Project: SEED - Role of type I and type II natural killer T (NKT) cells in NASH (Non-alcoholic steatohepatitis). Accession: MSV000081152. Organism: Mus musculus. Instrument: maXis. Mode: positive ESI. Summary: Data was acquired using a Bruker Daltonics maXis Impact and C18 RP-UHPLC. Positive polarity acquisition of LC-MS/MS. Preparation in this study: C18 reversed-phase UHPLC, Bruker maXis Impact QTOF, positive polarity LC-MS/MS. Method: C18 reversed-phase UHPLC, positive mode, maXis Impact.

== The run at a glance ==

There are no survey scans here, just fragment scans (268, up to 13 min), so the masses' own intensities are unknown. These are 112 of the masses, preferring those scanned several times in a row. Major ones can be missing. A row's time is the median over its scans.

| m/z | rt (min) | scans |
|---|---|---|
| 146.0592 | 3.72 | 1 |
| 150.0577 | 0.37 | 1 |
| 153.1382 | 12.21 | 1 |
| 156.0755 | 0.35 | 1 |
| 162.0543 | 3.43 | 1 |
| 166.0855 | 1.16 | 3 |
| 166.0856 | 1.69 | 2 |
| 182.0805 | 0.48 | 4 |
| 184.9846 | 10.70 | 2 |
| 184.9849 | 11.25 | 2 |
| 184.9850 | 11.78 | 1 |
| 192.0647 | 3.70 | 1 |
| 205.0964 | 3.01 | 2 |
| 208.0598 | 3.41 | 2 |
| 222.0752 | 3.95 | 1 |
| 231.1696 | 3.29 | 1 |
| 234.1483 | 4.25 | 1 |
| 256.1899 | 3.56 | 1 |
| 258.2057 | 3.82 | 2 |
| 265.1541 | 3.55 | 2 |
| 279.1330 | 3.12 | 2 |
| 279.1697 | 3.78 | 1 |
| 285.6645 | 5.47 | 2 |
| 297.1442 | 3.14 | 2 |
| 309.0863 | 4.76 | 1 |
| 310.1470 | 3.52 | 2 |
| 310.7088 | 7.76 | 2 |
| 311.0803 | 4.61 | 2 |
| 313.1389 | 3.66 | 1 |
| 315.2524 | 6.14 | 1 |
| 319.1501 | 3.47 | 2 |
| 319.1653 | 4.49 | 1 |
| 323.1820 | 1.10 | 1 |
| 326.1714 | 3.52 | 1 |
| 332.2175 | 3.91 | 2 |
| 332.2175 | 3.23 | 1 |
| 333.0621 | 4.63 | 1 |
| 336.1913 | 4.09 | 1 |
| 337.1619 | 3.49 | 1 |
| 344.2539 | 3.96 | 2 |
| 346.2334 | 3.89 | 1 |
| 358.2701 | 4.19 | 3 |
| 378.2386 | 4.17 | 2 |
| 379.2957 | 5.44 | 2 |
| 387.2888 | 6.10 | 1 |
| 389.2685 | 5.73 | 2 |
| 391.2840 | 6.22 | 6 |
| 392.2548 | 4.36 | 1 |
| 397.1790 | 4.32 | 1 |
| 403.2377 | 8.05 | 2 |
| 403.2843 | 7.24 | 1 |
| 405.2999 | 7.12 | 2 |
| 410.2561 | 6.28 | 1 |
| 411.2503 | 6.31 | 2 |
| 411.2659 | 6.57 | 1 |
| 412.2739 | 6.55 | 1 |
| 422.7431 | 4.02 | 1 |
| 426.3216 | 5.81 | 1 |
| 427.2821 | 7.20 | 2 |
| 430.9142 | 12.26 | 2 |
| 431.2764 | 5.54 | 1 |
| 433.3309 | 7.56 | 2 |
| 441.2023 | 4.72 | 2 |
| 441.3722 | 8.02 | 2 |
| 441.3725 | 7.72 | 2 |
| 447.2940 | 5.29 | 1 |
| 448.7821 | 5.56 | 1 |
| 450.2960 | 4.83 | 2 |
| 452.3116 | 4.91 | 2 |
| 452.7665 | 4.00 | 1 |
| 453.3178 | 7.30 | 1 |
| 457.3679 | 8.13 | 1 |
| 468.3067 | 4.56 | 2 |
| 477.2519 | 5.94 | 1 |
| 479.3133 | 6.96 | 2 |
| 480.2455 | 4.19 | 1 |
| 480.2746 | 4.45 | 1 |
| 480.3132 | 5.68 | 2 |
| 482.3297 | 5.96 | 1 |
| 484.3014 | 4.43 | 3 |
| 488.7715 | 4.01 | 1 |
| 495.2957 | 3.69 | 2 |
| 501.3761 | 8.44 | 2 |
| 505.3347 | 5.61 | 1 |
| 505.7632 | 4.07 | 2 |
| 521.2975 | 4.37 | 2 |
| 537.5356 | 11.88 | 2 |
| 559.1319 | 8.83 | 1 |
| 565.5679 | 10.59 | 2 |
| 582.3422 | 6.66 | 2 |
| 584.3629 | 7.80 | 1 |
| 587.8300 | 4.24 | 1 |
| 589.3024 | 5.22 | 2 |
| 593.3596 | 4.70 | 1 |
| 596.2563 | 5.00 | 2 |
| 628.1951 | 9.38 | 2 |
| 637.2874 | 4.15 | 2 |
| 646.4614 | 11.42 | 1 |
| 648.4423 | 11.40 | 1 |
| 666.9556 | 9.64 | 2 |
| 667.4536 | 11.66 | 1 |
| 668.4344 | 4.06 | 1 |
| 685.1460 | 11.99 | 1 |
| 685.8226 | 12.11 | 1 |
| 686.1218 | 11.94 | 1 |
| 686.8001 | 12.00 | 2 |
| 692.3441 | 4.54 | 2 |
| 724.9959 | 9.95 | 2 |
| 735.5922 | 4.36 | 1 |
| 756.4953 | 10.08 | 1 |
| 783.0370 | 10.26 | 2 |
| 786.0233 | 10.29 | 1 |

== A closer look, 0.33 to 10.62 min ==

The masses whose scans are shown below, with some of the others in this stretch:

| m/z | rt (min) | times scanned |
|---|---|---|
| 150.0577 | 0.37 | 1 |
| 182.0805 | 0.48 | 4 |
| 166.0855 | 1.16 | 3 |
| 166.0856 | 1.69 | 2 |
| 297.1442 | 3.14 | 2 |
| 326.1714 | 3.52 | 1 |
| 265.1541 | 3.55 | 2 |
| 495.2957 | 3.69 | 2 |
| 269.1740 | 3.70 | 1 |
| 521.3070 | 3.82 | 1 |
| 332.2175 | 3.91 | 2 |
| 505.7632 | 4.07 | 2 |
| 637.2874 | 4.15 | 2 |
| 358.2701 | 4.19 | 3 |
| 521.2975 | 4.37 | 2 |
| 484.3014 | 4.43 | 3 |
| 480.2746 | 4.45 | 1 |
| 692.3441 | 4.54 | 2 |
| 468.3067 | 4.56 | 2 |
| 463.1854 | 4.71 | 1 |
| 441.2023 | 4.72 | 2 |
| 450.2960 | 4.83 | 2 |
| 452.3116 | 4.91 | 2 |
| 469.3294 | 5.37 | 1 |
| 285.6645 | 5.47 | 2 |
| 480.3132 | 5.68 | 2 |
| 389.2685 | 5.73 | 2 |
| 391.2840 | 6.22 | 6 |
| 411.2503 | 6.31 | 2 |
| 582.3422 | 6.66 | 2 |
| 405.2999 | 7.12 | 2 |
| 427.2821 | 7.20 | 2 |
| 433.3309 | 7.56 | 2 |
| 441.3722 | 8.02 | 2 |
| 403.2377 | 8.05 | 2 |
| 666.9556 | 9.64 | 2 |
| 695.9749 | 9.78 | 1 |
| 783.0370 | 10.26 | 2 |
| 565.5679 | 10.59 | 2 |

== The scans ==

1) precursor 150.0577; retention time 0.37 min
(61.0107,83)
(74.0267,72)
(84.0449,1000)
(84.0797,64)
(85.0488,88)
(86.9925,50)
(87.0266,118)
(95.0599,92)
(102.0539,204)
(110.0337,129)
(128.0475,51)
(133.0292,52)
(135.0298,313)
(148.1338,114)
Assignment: Composition C5H12NO2S+; not identified further. Likely class: Carboxylic acids and derivatives.
Peak formulas, by exact mass: 61.0107: C2H5S+ loss of C3H7NO2; 84.0449: C4H6NO+; 84.0797: C5H10N+ loss of H2O2S; 87.0266: C4H7S+ loss of CH5NO2; 102.0539: C4H8NO2+ loss of CH4S

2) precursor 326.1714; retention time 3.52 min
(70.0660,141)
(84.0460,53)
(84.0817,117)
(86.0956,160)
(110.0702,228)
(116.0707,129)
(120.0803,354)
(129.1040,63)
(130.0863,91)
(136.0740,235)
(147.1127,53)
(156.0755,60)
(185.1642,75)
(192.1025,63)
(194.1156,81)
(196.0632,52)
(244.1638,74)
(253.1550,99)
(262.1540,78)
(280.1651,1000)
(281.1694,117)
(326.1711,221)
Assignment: Composition C15H24N3O5+; not identified further.
Peak formulas, by exact mass: 86.0956: C5H12N+; 110.0702: C5H8N3+; 116.0707: C5H10NO2+; 120.0803: C8H10N+; 130.0863: C6H12NO2+; 147.1127: C6H15N2O2+; 156.0755: C6H10N3O2+; 185.1642: C10H21N2O+; 194.1156: C11H16NO2+; 244.1638: C11H22N3O3+ loss of C4H2O2; 253.1550: C13H21N2O3+ loss of C2H3NO2; 262.1540: C14H20N3O2+ loss of CH2O2 + H2O; 280.1651: C14H22N3O3+ loss of CH2O2; 326.1711: C15H24N3O5+ precursor

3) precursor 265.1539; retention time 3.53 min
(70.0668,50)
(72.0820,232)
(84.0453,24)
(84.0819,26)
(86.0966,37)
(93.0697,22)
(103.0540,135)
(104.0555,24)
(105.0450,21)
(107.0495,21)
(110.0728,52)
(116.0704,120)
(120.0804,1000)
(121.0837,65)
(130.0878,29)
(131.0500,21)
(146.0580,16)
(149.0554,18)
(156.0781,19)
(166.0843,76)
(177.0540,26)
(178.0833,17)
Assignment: C14H21N2O3+; most likely C14H20N2O3 as [M+H]+. No structure assigned.
Candidates for C14H20N2O3 [M+H]+, with the chance of each: Valylphenylalanine, CC(C)C(N)C(=O)NC(Cc1ccccc1)C(=O)O, p=26%; Feruloylputrescine, COc1cc(C=CC(=O)NCCCCN)ccc1O, p=11%; other, p=63%
Peak formulas, by exact mass: 103.0540: C8H7+; 116.0704: C5H10NO2+; 120.0804: C8H10N+

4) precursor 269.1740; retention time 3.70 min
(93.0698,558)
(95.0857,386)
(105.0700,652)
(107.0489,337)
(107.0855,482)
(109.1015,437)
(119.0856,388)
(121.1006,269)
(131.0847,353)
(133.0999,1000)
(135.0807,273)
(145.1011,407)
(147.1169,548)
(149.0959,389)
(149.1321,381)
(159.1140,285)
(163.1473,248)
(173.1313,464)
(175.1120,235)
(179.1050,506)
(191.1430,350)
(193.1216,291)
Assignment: Composition C15H25O4+; not identified further. Likely class: Prenol lipids.
Candidates for C15H24O4 [M+H]+, with the chance of each: Deoxydihydro-artemisinin, CC1CCC2C(C)C(O)OC3OC4(C)CCC1C32O4, p=6%; CC1CCC2C(C)COC3OC4(C)CCC1C32OO4, p=4%; other, p=90%
Peak formulas, by exact mass: 93.0698: C7H9+; 95.0857: C7H11+; 105.0700: C8H9+; 107.0489: C7H7O+; 107.0855: C8H11+; 109.1015: C8H13+; 119.0856: C9H11+; 121.1006: C9H13+; 131.0847: C10H11+; 133.0999: C10H13+; 135.0807: C9H11O+; 145.1011: C11H13+; 147.1169: C11H15+; 149.0959: C10H13O+; 149.1321: C11H17+; 163.1473: C12H19+; 173.1313: C13H17+; 175.1120: C12H15O+; 179.1050: C11H15O2+ loss of C4H10O2; 191.1430: C13H19O+ loss of C2H6O3; 193.1216: C12H17O2+ loss of C3H8O2

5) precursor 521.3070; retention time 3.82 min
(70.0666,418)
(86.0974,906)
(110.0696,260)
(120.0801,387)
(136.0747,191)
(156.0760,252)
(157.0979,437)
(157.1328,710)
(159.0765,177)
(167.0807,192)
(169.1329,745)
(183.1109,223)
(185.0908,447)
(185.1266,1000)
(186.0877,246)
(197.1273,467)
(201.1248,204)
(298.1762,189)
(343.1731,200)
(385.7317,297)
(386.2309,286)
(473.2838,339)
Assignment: Small ions: 120.0801 C8H10N+. Often a marker: 120.0801 (phenylalanine immonium); isomers are possible.

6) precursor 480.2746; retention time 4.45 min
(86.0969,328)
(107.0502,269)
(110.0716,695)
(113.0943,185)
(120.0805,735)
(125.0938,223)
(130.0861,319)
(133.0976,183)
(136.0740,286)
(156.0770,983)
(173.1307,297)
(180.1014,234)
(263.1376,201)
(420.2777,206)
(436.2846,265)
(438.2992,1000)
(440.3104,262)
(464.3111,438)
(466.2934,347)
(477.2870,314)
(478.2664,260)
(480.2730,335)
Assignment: Mass differences fit CO2 to 436.2846. Small ions: 120.0805 C8H10N+, 86.0969 C5H12N+. Often a marker: 120.0805 (phenylalanine immonium), 86.0969 (leucine or isoleucine immonium); isomers are possible.

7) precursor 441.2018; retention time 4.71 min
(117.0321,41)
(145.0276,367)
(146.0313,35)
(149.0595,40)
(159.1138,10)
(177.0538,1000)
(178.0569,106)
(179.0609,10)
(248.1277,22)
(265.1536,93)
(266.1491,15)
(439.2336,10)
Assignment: [M+H]+ of C24H28N2O6. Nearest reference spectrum Diferuloyl putrescine, COc1cc(C=CC(=O)NCCCCNC(=O)C=Cc2ccc(O)c(OC)c2)ccc1O; the fit is partial, so an isomer is as likely.
Peak formulas, by exact mass: 117.0321: C8H5O+; 145.0276: C9H5O2+; 149.0595: C9H9O2+; 177.0538: C10H9O3+; 248.1277: C14H18NO3+; 265.1536: C14H21N2O3+

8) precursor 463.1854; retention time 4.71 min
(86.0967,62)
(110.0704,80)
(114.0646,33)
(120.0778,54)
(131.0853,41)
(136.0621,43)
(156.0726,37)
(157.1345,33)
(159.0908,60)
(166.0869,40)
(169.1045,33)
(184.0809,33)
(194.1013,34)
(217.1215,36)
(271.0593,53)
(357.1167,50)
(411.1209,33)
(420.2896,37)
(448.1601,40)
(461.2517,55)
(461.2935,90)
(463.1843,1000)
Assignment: Comes out with scan 7, and the two masses fit one molecule, C24H28N2O6, as [M+H]+ there and [M+Na]+ here. The ion is then C24H28N2NaO6+.
Peak formulas, by exact mass: 86.0967: C5H12N+; 120.0778: C6H11NNa+; 131.0853: C10H11+; 136.0621: C7H8N2O+•; 159.0908: C10H11N2+; 184.0809: C5H14NO6+; 194.1013: C7H16NO5+; 217.1215: C14H17O2+; 271.0593: C15H11O5+; 448.1601: C23H25N2NaO6+•; 463.1843: C24H28N2NaO6+ precursor

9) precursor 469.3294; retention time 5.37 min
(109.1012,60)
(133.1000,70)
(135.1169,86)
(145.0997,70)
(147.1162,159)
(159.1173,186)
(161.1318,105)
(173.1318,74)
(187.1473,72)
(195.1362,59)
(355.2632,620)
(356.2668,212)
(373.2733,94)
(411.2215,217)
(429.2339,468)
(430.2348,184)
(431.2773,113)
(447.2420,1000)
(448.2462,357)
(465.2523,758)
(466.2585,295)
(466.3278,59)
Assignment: Small ions: 173.1318 C13H17+, 161.1318 C12H17+, 147.1162 C11H15+, 135.1169 C10H15+, 133.1000 C10H13+, 109.1012 C8H13+.

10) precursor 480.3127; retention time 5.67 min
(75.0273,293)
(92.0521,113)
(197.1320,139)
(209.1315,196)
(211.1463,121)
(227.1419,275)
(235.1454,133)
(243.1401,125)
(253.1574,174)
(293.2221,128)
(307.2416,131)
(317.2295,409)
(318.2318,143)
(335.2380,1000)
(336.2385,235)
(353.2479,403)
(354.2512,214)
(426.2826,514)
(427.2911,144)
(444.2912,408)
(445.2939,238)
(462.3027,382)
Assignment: [M+H]+ of C27H45NO4S, probably CSCCNC(=O)CCC(C)C1CCC2C3C(=O)CC4CC(O)CCC4(C)C3CC(O)C12C. Likely class: Steroids and steroid derivatives.
Candidates for C27H45NO4S [M+H]+, with the chance of each: CSCCNC(=O)CCC(C)C1CCC2C3C(=O)CC4CC(O)CCC4(C)C3CC(O)C12C, p=74%; other, p=26%
Peak formulas, by exact mass: 92.0521: C3H10NS+; 197.1320: C15H17+; 209.1315: C16H17+; 211.1463: C16H19+; 227.1419: C16H19O+; 243.1401: C13H23O2S+; 253.1574: C18H21O+; 317.2295: C21H33S+; 335.2380: C21H35OS+; 426.2826: C27H40NOS+ loss of 3 H2O; 427.2911: C27H41NOS+•; 444.2912: C27H42NO2S+ loss of 2 H2O; 462.3027: C27H44NO3S+ loss of H2O

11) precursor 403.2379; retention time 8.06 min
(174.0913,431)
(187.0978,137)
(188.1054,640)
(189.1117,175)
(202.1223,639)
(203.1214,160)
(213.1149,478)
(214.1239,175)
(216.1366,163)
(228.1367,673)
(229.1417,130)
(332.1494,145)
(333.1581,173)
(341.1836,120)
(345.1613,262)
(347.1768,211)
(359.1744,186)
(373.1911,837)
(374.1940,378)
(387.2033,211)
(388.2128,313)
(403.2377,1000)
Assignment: The ion at 202.1223 would be the monomer if this is a proton-bound dimer. Mass differences fit C4H8 to 347.1768.

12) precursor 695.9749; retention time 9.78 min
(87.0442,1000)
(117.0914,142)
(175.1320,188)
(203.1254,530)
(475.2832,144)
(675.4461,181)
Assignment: Small ions: 117.0914 C6H13O2+, 87.0442 C4H7O2+.

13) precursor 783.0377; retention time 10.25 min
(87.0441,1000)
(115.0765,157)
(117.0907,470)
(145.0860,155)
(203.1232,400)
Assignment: Small ions: 145.0860 C7H13O3+, 87.0441 C4H7O2+.

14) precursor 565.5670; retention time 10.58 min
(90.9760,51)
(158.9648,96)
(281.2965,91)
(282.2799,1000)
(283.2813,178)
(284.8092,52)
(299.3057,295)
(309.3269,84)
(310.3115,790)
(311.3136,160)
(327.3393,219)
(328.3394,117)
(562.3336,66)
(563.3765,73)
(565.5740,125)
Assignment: Tentative composition C36H73N2O2+. The call may need more than this one scan.

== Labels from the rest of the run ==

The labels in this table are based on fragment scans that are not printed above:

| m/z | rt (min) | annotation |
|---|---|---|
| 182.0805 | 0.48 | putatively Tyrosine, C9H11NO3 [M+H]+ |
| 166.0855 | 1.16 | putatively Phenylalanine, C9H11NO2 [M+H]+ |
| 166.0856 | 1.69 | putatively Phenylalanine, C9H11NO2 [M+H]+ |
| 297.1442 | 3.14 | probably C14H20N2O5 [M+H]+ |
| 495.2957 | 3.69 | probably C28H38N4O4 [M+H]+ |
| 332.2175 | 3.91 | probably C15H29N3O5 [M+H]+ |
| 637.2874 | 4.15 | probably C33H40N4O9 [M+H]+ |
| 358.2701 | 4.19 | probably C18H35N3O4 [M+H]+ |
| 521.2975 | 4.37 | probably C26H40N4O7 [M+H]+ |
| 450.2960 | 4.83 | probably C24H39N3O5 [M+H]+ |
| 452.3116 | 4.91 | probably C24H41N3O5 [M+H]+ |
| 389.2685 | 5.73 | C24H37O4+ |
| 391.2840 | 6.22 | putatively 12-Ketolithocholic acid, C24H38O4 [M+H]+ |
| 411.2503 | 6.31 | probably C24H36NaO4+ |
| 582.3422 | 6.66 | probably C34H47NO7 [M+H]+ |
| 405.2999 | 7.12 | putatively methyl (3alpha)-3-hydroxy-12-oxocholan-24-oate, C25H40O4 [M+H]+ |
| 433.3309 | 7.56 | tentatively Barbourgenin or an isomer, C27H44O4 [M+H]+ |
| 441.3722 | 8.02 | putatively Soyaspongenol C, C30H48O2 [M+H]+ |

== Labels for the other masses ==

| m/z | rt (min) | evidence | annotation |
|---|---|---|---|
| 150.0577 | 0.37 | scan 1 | C5H12NO2S+ |
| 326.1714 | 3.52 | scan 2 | C15H24N3O5+ |
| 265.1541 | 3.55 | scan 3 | probably C14H20N2O3 [M+H]+ |
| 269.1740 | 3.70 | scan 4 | C15H25O4+ |
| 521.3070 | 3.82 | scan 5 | no label |
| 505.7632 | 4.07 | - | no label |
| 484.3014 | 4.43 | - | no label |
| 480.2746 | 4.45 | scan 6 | no label |
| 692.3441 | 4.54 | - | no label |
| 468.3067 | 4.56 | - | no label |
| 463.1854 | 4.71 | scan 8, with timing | probably [M+Na]+ of the molecule that gives 441.2023 (tentatively Diferuloyl putrescine or an isomer) |
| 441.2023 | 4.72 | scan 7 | tentatively Diferuloyl putrescine or an isomer, C24H28N2O6 [M+H]+ |
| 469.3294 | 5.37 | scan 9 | no label |
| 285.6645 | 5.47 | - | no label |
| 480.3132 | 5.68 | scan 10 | likely CSCCNC(=O)CCC(C)C1CCC2C3C(=O)CC4CC(O)CCC4(C)C3CC(O)C12C, C27H45NO4S [M+H]+ |
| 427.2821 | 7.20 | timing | probably [M+Na]+ of the molecule that gives 405.2999 (C25H40O4) |
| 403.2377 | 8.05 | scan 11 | no label |
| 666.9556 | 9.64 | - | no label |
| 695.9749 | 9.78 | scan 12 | no label |
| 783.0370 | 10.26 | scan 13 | no label |
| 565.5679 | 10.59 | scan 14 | tentatively C36H73N2O2+ |

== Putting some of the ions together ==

- At 4.72 min, 2 masses probably come from one molecule, tentatively Diferuloyl putrescine or an isomer (C24H28N2O6): 441.2023 [M+H]+ and 463.1854 [M+Na]+.
- At 7.12 min, 2 masses probably come from one molecule, putatively methyl (3alpha)-3-hydroxy-12-oxocholan-24-oate (C25H40O4): 405.2999 [M+H]+ and 427.2821 [M+Na]+.